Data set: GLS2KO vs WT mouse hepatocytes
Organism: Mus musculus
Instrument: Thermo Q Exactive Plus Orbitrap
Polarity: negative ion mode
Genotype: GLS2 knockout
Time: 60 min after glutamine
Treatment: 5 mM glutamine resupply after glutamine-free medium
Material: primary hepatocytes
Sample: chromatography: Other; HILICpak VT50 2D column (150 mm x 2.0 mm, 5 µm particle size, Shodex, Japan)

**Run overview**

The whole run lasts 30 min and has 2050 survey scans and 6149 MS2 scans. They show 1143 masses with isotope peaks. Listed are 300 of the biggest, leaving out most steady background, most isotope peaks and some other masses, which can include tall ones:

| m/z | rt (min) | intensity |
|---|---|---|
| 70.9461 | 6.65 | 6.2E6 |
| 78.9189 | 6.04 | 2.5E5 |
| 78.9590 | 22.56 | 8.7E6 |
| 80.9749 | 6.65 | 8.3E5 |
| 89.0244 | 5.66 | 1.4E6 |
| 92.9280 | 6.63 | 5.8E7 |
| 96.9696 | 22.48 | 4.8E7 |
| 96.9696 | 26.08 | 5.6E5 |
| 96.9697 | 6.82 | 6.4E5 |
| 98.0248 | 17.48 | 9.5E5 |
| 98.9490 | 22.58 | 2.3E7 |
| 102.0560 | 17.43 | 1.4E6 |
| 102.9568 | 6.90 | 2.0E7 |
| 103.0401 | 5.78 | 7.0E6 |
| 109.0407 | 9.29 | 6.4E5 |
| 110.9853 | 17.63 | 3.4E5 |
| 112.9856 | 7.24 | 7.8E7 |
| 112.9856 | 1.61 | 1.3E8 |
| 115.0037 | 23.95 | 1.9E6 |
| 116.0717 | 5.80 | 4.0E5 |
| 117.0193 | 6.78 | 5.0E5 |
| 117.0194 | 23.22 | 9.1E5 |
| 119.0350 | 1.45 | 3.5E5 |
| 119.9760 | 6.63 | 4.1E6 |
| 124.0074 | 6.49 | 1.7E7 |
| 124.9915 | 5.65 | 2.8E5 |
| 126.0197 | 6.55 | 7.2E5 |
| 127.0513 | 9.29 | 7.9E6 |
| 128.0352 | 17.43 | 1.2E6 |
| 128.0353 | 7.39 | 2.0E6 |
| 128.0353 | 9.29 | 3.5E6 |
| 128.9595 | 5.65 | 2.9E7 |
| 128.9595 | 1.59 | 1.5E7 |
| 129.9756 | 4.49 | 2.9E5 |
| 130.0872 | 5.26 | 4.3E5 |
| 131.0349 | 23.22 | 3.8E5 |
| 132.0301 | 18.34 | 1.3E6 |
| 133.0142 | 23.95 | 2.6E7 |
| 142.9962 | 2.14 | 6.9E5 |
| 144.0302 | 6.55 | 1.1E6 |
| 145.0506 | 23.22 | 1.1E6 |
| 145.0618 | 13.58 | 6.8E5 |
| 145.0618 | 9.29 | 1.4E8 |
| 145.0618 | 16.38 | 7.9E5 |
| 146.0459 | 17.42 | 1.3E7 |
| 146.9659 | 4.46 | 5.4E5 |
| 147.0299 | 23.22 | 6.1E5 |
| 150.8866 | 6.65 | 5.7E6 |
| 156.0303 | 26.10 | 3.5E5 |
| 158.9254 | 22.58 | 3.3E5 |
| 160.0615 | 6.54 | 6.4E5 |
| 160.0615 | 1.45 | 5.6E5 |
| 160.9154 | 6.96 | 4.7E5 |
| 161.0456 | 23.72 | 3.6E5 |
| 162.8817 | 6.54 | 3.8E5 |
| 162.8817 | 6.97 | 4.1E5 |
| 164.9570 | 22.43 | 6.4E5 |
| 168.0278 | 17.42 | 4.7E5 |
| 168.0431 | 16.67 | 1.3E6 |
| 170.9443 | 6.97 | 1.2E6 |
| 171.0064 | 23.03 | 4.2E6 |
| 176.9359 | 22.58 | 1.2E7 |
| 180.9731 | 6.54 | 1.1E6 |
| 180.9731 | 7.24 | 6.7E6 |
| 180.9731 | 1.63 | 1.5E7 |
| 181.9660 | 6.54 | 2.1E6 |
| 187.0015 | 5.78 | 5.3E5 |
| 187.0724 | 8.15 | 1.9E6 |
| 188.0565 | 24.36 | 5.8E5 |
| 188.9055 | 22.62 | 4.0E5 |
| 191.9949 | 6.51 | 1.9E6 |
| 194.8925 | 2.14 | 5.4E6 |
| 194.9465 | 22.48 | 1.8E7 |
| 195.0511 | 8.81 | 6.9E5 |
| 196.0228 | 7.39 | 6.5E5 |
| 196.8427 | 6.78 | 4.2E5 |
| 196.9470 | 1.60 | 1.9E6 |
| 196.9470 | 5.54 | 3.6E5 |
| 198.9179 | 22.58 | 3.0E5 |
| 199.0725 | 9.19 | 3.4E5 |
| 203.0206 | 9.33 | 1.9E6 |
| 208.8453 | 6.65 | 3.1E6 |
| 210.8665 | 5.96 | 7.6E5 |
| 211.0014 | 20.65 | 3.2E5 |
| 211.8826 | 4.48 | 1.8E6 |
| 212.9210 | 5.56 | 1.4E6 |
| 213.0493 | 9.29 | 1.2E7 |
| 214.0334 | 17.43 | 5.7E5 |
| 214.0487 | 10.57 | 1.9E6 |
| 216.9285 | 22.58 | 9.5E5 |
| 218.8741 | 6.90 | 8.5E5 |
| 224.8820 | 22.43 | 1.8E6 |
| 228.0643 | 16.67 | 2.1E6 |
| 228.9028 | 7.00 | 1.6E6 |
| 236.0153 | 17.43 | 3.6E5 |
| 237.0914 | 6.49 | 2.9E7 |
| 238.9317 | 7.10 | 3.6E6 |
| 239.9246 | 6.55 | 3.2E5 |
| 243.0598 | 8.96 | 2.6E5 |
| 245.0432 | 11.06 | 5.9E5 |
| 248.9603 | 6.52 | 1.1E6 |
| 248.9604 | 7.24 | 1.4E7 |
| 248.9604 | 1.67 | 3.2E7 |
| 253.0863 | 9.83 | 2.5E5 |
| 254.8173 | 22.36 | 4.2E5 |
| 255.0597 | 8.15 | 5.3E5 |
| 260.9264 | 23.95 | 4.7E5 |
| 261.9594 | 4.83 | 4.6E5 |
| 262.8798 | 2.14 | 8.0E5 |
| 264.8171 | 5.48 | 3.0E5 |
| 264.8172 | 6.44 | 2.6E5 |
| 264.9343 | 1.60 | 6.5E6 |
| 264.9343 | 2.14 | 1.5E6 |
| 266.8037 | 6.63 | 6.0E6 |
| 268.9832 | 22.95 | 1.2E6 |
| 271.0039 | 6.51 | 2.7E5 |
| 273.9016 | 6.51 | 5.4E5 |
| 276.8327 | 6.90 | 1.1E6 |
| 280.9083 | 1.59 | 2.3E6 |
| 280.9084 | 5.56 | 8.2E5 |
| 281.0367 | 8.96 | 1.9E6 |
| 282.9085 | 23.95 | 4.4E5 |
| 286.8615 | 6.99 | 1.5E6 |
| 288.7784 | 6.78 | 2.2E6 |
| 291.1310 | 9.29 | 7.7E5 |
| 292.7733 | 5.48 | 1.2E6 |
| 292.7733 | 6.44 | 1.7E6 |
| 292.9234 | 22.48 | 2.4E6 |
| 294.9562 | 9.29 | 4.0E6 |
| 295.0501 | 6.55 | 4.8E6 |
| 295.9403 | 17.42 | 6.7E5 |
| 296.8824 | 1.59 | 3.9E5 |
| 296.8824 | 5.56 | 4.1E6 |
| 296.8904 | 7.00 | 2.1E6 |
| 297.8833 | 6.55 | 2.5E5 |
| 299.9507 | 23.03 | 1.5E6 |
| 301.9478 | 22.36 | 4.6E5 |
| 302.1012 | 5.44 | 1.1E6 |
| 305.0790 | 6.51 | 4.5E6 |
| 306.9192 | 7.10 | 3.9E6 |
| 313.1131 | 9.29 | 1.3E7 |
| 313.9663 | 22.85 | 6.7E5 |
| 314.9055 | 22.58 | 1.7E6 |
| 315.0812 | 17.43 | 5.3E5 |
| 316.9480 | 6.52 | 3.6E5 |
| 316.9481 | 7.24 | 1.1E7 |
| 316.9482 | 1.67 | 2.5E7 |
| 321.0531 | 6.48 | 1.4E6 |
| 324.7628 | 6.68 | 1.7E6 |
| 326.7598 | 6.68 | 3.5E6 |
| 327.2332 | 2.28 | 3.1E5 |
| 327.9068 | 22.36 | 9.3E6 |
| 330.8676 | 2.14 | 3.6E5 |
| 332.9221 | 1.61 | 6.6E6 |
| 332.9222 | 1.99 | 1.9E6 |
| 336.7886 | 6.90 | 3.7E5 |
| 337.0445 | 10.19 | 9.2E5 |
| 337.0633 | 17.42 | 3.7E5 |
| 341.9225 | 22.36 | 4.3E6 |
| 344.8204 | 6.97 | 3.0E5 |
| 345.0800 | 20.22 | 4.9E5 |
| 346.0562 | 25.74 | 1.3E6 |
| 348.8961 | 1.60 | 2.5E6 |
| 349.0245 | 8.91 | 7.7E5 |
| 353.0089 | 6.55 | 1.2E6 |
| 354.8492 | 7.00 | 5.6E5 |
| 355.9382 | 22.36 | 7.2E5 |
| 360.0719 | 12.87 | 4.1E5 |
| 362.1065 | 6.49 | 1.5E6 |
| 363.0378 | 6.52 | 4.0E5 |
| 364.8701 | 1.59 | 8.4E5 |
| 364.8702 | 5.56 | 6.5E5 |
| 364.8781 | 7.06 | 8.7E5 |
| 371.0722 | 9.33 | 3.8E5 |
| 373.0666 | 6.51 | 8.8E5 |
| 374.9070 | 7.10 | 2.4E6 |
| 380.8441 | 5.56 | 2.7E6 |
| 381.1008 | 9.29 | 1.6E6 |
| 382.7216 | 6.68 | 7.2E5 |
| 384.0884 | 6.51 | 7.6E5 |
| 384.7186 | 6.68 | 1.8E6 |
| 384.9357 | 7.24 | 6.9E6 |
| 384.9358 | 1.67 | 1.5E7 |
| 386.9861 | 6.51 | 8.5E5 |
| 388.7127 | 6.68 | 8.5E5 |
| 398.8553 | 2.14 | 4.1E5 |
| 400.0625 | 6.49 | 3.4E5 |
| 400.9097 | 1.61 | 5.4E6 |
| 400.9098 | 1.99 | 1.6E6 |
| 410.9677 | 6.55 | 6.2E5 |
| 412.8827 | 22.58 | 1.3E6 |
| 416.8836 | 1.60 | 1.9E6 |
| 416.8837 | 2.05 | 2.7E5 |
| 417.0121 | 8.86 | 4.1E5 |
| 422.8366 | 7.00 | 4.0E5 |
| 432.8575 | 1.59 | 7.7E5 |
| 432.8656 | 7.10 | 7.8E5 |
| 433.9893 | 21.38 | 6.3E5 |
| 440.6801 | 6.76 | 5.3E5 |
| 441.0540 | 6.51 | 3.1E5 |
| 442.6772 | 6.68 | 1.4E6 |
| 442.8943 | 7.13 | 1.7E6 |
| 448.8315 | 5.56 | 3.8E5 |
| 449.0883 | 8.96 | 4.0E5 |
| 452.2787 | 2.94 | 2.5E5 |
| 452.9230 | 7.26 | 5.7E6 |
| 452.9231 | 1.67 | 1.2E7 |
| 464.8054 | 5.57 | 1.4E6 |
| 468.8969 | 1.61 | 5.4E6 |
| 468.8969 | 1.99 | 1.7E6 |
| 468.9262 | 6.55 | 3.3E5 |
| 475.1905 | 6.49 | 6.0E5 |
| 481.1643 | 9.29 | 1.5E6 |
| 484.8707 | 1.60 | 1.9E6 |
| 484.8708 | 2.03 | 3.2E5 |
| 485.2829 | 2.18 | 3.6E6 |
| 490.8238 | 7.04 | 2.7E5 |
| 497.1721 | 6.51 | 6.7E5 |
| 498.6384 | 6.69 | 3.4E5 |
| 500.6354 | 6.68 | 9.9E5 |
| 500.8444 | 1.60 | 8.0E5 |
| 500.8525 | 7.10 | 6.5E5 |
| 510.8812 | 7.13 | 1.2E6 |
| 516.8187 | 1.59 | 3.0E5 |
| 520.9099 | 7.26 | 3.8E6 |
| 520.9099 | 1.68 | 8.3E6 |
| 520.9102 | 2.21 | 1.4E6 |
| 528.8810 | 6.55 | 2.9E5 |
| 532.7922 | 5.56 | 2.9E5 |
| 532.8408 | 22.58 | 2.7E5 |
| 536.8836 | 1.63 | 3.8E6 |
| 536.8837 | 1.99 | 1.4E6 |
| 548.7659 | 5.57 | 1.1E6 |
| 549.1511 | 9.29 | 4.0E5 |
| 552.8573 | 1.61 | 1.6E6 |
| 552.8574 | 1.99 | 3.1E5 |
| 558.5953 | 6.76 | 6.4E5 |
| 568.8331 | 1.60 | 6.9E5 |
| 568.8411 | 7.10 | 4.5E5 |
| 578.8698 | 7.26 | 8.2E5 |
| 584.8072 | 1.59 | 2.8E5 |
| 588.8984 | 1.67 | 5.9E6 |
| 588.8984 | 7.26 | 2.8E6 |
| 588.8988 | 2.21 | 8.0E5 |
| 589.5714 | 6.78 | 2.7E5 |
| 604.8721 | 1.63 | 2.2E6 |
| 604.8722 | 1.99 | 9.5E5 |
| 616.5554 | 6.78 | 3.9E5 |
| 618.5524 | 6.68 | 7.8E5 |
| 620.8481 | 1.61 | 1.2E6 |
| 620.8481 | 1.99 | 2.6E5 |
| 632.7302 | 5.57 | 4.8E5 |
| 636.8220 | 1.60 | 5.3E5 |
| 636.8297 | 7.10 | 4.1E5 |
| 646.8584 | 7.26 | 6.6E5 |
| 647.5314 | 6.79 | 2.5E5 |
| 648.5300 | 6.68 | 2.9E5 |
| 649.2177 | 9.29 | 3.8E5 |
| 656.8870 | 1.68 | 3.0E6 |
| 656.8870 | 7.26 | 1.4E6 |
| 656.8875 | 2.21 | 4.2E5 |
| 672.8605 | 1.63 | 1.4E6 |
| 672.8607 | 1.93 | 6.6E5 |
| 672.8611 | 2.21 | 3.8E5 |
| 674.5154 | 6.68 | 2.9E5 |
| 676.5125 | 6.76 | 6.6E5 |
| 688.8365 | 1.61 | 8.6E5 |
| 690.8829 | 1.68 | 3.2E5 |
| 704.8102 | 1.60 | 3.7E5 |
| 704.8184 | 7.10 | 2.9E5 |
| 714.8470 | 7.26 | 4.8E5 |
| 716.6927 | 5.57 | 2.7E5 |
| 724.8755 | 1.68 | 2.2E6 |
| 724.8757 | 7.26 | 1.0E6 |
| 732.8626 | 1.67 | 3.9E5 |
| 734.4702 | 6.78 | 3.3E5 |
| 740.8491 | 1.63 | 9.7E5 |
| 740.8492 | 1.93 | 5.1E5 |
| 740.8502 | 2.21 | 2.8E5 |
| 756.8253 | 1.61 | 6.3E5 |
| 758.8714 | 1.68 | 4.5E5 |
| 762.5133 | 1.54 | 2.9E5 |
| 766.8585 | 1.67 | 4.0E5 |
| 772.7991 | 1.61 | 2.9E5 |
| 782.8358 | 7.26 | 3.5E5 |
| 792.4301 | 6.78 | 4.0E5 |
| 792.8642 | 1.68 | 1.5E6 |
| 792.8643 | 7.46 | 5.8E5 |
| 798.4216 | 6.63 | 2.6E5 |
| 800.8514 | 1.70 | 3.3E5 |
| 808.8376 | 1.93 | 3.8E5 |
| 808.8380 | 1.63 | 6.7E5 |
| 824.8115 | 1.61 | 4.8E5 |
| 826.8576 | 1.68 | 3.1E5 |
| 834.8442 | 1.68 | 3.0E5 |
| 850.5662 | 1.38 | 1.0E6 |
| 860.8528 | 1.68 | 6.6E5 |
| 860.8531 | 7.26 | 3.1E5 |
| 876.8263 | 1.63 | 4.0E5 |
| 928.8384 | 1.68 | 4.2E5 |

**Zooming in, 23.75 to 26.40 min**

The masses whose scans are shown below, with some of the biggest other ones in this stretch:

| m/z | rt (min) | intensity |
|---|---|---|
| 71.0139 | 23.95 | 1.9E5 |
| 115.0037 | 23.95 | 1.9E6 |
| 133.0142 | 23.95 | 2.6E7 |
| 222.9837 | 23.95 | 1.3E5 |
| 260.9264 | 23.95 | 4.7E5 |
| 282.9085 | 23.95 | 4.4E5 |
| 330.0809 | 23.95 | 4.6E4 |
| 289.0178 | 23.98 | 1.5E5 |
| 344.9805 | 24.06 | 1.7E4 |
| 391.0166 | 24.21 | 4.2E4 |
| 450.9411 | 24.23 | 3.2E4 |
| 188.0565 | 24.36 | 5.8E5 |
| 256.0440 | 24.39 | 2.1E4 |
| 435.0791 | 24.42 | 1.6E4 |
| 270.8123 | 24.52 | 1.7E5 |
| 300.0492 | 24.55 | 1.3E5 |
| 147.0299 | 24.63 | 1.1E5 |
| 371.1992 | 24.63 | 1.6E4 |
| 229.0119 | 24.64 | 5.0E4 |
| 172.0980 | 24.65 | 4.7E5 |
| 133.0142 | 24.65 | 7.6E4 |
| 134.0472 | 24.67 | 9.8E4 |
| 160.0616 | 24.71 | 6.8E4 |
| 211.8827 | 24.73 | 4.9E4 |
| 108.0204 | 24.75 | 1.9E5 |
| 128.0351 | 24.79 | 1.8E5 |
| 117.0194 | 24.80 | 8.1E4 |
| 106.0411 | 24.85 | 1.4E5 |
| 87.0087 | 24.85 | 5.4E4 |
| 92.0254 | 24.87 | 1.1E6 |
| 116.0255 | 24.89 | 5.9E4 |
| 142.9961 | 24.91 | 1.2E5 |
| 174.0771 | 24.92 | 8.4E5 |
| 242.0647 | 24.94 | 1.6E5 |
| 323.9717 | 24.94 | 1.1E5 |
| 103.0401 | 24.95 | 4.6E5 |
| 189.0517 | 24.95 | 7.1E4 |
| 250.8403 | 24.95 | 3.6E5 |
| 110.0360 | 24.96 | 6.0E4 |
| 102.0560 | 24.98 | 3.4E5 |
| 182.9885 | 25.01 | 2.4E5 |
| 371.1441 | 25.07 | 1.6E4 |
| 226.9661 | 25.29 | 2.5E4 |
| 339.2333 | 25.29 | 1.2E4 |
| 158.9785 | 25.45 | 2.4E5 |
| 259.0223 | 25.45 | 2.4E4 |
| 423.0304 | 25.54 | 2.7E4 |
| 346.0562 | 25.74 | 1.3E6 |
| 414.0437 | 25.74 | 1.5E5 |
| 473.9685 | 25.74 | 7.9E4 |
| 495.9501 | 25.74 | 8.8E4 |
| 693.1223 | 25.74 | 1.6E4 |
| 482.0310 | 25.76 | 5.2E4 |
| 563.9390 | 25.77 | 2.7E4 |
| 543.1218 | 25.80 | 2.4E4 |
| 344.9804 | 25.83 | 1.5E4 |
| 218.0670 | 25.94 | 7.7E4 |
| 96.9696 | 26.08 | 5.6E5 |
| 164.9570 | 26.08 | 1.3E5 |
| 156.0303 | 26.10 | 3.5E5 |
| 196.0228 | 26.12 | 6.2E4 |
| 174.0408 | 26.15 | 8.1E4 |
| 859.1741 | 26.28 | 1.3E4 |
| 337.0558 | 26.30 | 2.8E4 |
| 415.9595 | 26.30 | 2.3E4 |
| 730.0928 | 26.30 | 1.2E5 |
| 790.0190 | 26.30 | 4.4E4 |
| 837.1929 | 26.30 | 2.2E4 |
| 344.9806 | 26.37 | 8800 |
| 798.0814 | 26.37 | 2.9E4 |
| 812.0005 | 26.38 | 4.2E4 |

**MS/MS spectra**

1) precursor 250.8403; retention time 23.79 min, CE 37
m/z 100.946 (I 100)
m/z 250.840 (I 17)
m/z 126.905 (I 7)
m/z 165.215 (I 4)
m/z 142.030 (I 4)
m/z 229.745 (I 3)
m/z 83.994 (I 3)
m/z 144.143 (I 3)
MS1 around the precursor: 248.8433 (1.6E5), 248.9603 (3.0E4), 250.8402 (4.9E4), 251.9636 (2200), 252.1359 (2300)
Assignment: Likely inorganic or metal-containing ion.

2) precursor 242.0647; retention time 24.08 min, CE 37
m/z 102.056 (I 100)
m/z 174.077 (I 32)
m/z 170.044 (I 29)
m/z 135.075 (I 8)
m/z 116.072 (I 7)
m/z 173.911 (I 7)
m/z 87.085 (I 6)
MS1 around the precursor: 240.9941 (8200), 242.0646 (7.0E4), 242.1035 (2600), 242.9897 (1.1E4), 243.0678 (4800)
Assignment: Ion C8H13NNaO6-, likely [M-H+HCOONa]- of C7H13NO4; structure open. Another ion of the same compound would help confirm this.
Peaks:
- 102.056: C4H8NO2-
- 116.072: C5H10NO2-
- 170.044: C5H9NNaO4- (C3H4O2 lost)
- 174.077: C7H12NO4- (CHNaO2 lost)

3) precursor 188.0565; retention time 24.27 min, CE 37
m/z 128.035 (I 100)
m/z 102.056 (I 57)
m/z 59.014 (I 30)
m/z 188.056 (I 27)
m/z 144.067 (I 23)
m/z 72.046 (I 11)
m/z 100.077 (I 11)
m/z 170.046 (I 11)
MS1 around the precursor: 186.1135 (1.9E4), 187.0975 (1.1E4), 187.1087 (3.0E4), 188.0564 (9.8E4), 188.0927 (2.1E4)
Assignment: [M-H]-, C7H11NO5, O=C(O)C(CCC(=O)O)NC(C)=O, N-acetyl-dl-glutamic acid [level 2] A positional isomer or stereoisomer could give the same spectrum. Compound class: Carboxylic acids and derivatives.
Peaks:
- 59.014: C2H3O2- acetate or sugar cross-ring ion
- 100.077: C5H10NO- (C2O4 lost)
- 102.056: C4H8NO2- (C3H2O3 lost)
- 128.035: C5H6NO3- (C2H4O2 lost)
- 144.067: C6H10NO3- (CO2 lost)
- 170.046: C7H8NO4- (H2O lost)
- 188.056: C7H10NO5- precursor

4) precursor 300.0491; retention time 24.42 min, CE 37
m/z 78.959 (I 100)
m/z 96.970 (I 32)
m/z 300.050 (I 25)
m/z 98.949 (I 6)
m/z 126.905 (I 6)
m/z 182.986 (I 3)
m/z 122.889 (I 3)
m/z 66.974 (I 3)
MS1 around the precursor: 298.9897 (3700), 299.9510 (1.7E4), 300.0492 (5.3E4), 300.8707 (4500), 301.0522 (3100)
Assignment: Ion C8H15NO9P-, likely [M-H]- of C8H16NO9P; structure open. Class: Organooxygen compounds.
Candidates for C8H16NO9P [M-H]-, with the chance of each:
- CC(=O)NC1C(O)OC(CO)C(O)C1OP(=O)(O)O, p=6%
- N-Acetyl-glucosamine 1-phosphate, CC(=O)NC1C(OP(=O)(O)O)OC(CO)C(O)C1O, p=6%
- other, p=88%
Peaks:
- 78.959: O3P-
- 96.970: H2O4P-
- 300.050: C8H15NO9P- precursor

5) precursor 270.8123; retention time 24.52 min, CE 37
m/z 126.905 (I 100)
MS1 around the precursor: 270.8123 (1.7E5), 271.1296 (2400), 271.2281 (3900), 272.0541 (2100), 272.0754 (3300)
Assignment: Likely inorganic or metal-containing ion.

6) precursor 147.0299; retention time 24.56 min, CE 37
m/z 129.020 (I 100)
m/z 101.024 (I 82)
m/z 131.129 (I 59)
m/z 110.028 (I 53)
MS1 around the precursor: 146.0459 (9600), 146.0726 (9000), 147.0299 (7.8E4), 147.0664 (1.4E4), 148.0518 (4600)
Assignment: The ion is C5H7O5-.
Peaks:
- 101.024: C4H5O3- (CH2O2 lost)
- 129.020: C5H5O4- (H2O lost)

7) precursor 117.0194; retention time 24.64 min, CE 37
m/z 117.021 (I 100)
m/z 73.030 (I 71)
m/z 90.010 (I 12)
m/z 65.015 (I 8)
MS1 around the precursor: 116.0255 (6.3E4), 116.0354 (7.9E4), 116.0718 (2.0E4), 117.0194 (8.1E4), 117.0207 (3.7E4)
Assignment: The ion is C4H5O4-.
Peaks:
- 73.030: C3H5O2- (CO2 lost)

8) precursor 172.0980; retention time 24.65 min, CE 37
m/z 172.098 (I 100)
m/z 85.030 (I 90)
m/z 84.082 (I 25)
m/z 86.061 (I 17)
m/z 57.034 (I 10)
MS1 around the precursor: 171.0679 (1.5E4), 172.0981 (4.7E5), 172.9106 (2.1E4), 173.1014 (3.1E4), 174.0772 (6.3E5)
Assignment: Ion C8H14NO3-, likely [M-H]- of C8H15NO3; structure open.
Candidates for C8H15NO3 [M-H]-, with the chance of each:
- CC(C)(C(=O)O)N1CCOCC1, p=33%
- other, p=67%
Peaks:
- 57.034: C3H5O-
- 84.082: C5H10N- (C3H4O3 lost)
- 85.030: C4H5O2- (C4H9NO lost)
- 86.061: C4H8NO- (C4H6O2 lost)
- 172.098: C8H14NO3- precursor

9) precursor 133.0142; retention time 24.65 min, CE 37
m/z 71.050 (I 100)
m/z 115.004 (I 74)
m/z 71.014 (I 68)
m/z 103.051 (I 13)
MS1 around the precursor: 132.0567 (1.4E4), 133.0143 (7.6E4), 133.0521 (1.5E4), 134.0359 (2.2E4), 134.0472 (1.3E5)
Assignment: The ion is C4H5O5-.
Peaks:
- 71.014: C3H3O2- (CH2O3 lost)
- 115.004: C4H3O4- (H2O lost)

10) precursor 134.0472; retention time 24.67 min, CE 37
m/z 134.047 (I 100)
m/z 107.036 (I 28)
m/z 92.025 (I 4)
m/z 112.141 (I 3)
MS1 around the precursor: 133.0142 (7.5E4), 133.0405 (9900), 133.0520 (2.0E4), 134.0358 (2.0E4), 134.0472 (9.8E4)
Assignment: The ion is C5H4N5-.
Peaks:
- 92.025: C4H2N3- (CH2N2 lost)
- 107.036: C4H3N4- (HCN lost)
- 134.047: C5H4N5- precursor

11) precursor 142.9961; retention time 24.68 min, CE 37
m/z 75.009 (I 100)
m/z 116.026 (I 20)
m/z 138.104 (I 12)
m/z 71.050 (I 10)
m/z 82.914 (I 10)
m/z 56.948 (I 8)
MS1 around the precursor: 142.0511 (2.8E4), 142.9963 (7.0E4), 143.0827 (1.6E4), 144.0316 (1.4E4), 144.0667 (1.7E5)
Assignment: No annotation.

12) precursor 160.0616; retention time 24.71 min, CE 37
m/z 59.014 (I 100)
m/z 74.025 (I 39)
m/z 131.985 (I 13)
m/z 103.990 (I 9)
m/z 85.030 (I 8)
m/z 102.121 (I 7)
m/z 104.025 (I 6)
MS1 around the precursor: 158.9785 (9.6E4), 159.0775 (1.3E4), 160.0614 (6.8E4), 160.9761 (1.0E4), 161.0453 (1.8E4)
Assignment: The ion is C6H10NO4-.
Peaks:
- 59.014: C2H3O2-
- 74.025: C2H4NO2- (C4H6O2 lost)
- 85.030: C4H5O2- (C2H5NO2 lost)

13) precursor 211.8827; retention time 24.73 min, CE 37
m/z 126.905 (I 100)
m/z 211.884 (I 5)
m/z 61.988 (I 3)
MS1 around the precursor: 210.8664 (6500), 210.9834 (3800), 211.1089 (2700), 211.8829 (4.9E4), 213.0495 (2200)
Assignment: Likely inorganic or metal-containing ion.

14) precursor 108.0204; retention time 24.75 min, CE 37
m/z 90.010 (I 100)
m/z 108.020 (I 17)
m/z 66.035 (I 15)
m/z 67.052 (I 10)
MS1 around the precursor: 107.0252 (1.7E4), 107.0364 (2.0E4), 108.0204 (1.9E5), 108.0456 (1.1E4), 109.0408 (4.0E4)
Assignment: Ion C4H2N3O-, likely [M-H]- of C4H3N3O; structure open.
Peaks:
- 90.010: C4N3- (H2O lost)
- 108.020: C4H2N3O- precursor

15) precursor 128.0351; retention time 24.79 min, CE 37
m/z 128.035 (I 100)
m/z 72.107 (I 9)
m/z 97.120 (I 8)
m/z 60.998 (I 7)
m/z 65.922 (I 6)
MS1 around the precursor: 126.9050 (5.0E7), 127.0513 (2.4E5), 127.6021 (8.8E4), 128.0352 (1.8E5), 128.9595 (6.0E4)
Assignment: Ion formula probably C5H6NO3-.

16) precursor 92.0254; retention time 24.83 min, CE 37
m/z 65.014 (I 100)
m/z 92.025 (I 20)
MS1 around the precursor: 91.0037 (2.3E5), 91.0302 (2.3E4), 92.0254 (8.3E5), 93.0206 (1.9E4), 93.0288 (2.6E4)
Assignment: Ion C4H2N3-, likely [M-H]- of C4H3N3; structure open. Class: Organonitrogen compounds.
Candidates for C4H3N3 [M-H]-, with the chance of each:
- 2-(aminomethylidene)propanedinitrile, N#CC(C#N)=CN, p=29%
- 2-aminobut-2-enedinitrile, N#CC=C(N)C#N, p=5%
- 1H-pyrazole-4-carbonitrile, N#Cc1cn[nH]c1, p=4%
- other, p=62%
Peaks:
- 65.014: C3HN2- (HCN lost)
- 92.025: C4H2N3- precursor

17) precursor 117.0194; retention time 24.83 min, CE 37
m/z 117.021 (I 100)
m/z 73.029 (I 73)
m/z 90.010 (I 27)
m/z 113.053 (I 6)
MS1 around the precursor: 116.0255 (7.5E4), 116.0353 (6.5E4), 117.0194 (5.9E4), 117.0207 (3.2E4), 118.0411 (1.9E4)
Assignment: Ion C4H5O4-, likely [M-H]- of C4H6O4; structure open.
Candidates for C4H6O4 [M-H]-, with the chance of each:
- Succinic acid, O=C(O)CCC(=O)O, p=34%
- CC(O)C(=O)C(=O)O, p=6%
- Methylmalonic acid, CC(C(=O)O)C(=O)O, p=6%
- other, p=54%
Peaks:
- 73.029: C3H5O2- (CO2 lost)

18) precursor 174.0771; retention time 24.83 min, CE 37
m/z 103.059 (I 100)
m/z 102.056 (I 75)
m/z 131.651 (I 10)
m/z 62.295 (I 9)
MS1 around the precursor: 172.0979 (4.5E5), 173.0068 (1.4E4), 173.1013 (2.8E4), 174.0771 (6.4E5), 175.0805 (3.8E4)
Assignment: Ion C7H12NO4-, likely [M-H]- of C7H13NO4; structure open. Some main peaks are unassigned, so the spectrum may be mixed.

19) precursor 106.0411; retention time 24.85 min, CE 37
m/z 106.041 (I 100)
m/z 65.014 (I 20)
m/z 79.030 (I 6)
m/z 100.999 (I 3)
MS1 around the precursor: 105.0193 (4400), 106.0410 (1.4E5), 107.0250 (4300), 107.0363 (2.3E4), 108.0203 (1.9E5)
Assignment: Ion C5H4N3-, likely [M-H]- of C5H5N3; structure open.
Candidates for C5H5N3 [M-H]-, with the chance of each:
- 5H-imidazo[1,2-b]pyrazole, c1cn2[nH]ccc2n1, p=7%
- 5-methyl-1H-pyrazole-3-carbonitrile, Cc1cc(C#N)n[nH]1, p=3%
- other, p=90%
Peaks:
- 65.014: C3HN2- (C2H3N lost)
- 79.030: C4H3N2- (HCN lost)
- 106.041: C5H4N3- precursor

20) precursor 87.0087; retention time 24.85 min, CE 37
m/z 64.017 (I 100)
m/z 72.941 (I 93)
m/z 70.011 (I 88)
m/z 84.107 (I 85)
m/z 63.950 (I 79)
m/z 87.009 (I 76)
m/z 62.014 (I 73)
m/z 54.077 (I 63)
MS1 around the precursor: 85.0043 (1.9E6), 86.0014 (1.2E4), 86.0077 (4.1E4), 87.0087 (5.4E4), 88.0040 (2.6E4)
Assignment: Ion formula probably C3H3O3-. Some main peaks are unassigned, so the spectrum may be mixed.

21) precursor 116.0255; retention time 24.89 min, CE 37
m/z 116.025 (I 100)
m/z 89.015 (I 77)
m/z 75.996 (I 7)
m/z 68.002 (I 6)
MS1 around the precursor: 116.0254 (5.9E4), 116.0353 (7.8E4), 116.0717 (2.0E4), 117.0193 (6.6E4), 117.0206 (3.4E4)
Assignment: Ion C6H2N3-, likely [M-H]- of C6H3N3; structure open. The spectrum may be mixed.

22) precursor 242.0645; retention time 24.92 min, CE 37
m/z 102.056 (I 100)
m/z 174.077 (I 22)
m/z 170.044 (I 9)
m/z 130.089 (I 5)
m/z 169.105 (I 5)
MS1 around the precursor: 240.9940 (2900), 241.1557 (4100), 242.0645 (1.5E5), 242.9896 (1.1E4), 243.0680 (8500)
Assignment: No annotation.

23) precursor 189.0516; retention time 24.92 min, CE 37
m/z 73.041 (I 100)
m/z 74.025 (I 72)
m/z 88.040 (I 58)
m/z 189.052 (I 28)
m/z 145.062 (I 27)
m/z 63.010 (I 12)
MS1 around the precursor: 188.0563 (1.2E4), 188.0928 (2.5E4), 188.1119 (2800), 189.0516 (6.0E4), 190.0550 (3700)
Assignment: Likely Glycyl-dl-aspartic acid, NCC(=O)NC(CC(=O)O)C(=O)O or a close isomer (C6H10N2O5, [M-H]-). Class: Carboxylic acids and derivatives.
Peaks:
- 63.010: C4HN-•
- 73.041: C2H5N2O-
- 74.025: C2H4NO2-
- 88.040: C3H6NO2-
- 145.062: C5H9N2O3- (CO2 lost)
- 189.052: C6H9N2O5- precursor

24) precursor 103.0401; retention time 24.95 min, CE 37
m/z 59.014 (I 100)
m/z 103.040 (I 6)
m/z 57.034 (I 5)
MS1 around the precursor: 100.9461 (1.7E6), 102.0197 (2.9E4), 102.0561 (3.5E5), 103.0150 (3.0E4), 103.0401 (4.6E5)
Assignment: The ion is C4H7O3-.
Peaks:
- 57.034: C3H5O- (CH2O2 lost)
- 59.014: C2H3O2- (C2H4O lost)
- 103.040: C4H7O3- precursor

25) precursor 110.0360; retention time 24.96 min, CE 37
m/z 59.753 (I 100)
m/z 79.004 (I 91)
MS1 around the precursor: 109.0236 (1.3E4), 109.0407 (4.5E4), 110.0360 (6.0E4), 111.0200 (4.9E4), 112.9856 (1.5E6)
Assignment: Ion formula probably C4H4N3O-. Another ion of the same compound would help confirm this. Some main peaks are unassigned, so the spectrum may be mixed.

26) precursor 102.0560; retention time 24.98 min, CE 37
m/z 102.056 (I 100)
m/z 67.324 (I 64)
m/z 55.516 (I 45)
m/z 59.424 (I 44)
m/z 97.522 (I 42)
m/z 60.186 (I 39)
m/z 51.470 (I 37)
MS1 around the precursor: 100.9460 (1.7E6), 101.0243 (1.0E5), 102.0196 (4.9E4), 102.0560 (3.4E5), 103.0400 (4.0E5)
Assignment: The ion is C4H8NO2-. Possibly formed in the source. Some main peaks are unassigned, so the spectrum may be mixed.

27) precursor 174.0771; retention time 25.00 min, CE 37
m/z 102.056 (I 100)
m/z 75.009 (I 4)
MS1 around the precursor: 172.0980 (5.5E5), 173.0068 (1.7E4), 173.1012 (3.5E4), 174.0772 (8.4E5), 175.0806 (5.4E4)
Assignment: Ion C7H12NO4-, likely [M-H]- of C7H13NO4; structure open. Class: Carboxylic acids and derivatives.
Peaks:
- 75.009: C2H3O3- (C5H9NO lost)
- 102.056: C4H8NO2- (C3H4O2 lost)

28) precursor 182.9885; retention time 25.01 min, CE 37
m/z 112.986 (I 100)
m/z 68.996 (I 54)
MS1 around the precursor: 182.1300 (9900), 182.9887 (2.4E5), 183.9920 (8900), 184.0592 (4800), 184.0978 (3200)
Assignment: The ion is C3HF6O2-.
Peaks:
- 68.996: CF3-
- 112.986: C2F3O2- (CHF3 lost)

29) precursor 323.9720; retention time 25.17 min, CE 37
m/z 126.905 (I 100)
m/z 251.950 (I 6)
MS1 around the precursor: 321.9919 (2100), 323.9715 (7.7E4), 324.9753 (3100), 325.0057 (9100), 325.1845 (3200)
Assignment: Likely inorganic or metal-containing ion.

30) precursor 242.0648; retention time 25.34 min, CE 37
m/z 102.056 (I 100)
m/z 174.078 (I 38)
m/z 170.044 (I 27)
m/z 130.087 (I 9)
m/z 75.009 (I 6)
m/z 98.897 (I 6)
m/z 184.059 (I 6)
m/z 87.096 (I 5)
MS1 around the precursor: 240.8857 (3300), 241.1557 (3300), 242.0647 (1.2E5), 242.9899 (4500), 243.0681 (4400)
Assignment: Ion C8H13NNaO6-, likely [M-H+HCOONa]- of C7H13NO4; structure open. Class: Carboxylic acids and derivatives. Another ion of the same compound would help confirm this.
Peaks:
- 75.009: C2H3O3-
- 102.056: C4H8NO2-
- 130.087: C6H12NO2-
- 170.044: C5H9NNaO4- (C3H4O2 lost)
- 174.078: C7H12NO4- (CHNaO2 lost)
- 184.059: C6H11NNaO4- (C2H2O2 lost)

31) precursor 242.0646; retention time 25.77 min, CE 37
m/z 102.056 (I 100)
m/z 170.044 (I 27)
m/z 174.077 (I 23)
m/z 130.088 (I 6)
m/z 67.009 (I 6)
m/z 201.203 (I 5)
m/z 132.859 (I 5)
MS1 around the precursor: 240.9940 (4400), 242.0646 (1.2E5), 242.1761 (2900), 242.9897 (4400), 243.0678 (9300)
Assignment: Ion C8H13NNaO6-, likely [M-H+HCOONa]- of C7H13NO4; structure open. Class: Carboxylic acids and derivatives. Another ion of the same compound would help confirm this.
Peaks:
- 102.056: C4H8NO2-
- 130.088: C6H12NO2-
- 170.044: C5H9NNaO4- (C3H4O2 lost)
- 174.077: C7H12NO4- (CHNaO2 lost)

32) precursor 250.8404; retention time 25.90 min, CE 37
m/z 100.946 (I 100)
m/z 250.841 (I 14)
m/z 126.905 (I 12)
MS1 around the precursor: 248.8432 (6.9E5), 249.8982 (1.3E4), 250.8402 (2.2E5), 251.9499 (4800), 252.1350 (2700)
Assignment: Likely inorganic or metal-containing ion.

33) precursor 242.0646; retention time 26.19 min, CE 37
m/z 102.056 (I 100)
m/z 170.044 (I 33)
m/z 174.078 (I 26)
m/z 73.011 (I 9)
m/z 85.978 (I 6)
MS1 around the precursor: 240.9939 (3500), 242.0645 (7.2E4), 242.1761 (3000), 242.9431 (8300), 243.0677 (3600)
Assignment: Ion C8H13NNaO6-, likely [M-H+HCOONa]- of C7H13NO4; structure open. Class: Carboxylic acids and derivatives. Another ion of the same compound would help confirm this.
Peaks:
- 102.056: C4H8NO2-
- 170.044: C5H9NNaO4- (C3H4O2 lost)
- 174.078: C7H12NO4- (CHNaO2 lost)

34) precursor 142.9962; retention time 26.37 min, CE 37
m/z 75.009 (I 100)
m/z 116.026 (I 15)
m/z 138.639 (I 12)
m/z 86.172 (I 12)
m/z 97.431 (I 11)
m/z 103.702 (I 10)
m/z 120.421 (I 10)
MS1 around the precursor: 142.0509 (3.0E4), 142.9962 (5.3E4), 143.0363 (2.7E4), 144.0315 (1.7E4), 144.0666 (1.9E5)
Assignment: Ion formula probably C3H4NaO5-. Another ion of the same compound would help confirm this.
Peaks:
- 75.009: C2H3O3- (CHNaO2 lost)

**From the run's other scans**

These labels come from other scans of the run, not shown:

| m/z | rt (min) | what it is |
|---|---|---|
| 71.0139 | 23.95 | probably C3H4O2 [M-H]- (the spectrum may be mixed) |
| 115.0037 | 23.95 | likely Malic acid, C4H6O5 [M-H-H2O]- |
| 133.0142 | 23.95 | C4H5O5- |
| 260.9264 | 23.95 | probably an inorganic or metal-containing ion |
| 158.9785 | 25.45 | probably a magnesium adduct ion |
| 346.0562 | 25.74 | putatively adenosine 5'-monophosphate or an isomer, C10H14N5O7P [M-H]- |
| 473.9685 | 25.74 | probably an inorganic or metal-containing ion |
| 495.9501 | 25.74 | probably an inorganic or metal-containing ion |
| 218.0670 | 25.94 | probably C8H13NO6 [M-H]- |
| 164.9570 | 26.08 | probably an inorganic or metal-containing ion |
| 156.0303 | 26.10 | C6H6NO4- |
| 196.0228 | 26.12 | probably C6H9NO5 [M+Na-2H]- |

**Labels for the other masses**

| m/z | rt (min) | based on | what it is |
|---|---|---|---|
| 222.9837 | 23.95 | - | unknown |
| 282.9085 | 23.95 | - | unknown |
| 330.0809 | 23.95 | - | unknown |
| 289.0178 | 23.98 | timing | probably [2M+Na-2H]- of the molecule that gives 115.0037 (likely Malic acid) |
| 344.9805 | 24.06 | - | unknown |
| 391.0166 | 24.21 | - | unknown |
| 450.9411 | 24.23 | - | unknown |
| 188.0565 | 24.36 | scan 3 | putatively N-acetyl-dl-glutamic acid, C7H11NO5 [M-H]- |
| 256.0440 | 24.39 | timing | probably [M-H+HCOONa]- of the molecule that gives 188.0565 (putatively N-acetyl-dl-glutamic acid) |
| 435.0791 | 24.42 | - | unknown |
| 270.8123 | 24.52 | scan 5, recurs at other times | probably an inorganic or metal-containing ion (perhaps background, or a peak's tail) |
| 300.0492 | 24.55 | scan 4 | probably C8H16NO9P [M-H]- |
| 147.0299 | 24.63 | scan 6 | C5H7O5- |
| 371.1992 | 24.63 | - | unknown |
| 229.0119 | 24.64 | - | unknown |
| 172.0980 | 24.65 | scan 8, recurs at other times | probably C8H15NO3 [M-H]- (perhaps background, or a peak's tail) |
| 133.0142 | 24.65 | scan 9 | C4H5O5- |
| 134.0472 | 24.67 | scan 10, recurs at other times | C5H4N5- (perhaps background, or a peak's tail) |
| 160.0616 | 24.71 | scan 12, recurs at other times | C6H10NO4- (perhaps background, or a peak's tail) |
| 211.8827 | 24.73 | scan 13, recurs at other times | probably an inorganic or metal-containing ion (perhaps background, or a peak's tail) |
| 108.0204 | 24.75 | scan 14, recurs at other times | probably C4H3N3O [M-H]- (perhaps background, or a peak's tail) |
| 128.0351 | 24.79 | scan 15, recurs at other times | tentatively C5H6NO3- (perhaps background, or a peak's tail) |
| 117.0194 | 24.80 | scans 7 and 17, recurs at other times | probably C4H6O4 [M-H]- (perhaps background, or a peak's tail) |
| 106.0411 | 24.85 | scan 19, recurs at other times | probably C5H5N3 [M-H]- (perhaps background, or a peak's tail) |
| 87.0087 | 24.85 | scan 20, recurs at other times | tentatively C3H3O3- (the spectrum may be mixed) (perhaps background, or a peak's tail) |
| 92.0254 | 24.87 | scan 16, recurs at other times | probably C4H3N3 [M-H]- (perhaps background, or a peak's tail) |
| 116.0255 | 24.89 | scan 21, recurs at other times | probably C6H3N3 [M-H]- (the spectrum may be mixed) (perhaps background, or a peak's tail) |
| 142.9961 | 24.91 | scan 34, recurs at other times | tentatively C3H4NaO5- (perhaps background, or a peak's tail) |
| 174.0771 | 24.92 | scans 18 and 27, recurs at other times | probably C7H13NO4 [M-H]- (the spectrum may be mixed) (perhaps background, or a peak's tail) |
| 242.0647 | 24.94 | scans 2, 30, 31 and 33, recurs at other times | probably C7H13NO4 [M-H+HCOONa]- (perhaps background, or a peak's tail) |
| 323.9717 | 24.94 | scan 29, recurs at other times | probably an inorganic or metal-containing ion (perhaps background, or a peak's tail) |
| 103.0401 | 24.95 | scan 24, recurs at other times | C4H7O3- (perhaps background, or a peak's tail) |
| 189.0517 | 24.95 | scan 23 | likely Glycyl-dl-aspartic acid or an isomer, C6H10N2O5 [M-H]- |
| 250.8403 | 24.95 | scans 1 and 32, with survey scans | probably an isotope peak of 248.8433 |
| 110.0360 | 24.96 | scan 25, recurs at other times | tentatively C4H4N3O- (the spectrum may be mixed) (perhaps background, or a peak's tail) |
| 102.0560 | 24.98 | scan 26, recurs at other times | probably C4H8NO2- (the spectrum may be mixed) (perhaps background, or a peak's tail) |
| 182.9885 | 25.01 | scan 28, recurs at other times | C3HF6O2- (perhaps background, or a peak's tail) |
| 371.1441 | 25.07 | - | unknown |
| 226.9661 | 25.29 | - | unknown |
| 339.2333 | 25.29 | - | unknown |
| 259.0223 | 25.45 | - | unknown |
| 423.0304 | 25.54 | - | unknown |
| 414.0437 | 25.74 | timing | probably [M-H+HCOONa]- of the molecule that gives 346.0562 (putatively adenosine 5'-monophosphate or an isomer) |
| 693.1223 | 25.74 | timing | probably [2M-H]- of the molecule that gives 346.0562 (putatively adenosine 5'-monophosphate or an isomer) |
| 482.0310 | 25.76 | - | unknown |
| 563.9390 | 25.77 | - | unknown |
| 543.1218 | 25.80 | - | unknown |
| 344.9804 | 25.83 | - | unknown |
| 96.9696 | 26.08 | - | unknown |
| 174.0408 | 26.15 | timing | probably [M-H]- of the molecule that gives 196.0228 (C6H9NO5) |
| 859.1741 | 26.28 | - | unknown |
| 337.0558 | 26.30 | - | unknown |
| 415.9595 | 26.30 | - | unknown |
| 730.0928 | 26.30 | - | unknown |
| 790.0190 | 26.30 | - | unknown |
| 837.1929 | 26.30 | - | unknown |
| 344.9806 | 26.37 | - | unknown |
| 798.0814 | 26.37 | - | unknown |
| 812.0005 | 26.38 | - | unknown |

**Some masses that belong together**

- At 23.95 min, 2 masses probably come from one molecule, likely Malic acid (C4H6O5): 115.0037 [M-H-H2O]- and 289.0178 [2M+Na-2H]-.
- At 24.36 min, 2 masses probably come from one molecule, putatively N-acetyl-dl-glutamic acid (C7H11NO5): 188.0565 [M-H]- and 256.0440 [M-H+HCOONa]-.
- At 25.74 min, 3 masses probably come from one molecule, putatively adenosine 5'-monophosphate or an isomer (C10H14N5O7P): 346.0562 [M-H]-, 414.0437 [M-H+HCOONa]- and 693.1223 [2M-H]-.
- At 26.12 min, 2 masses probably come from one molecule, C6H9NO5: 196.0228 [M+Na-2H]- and 174.0408 [M-H]-.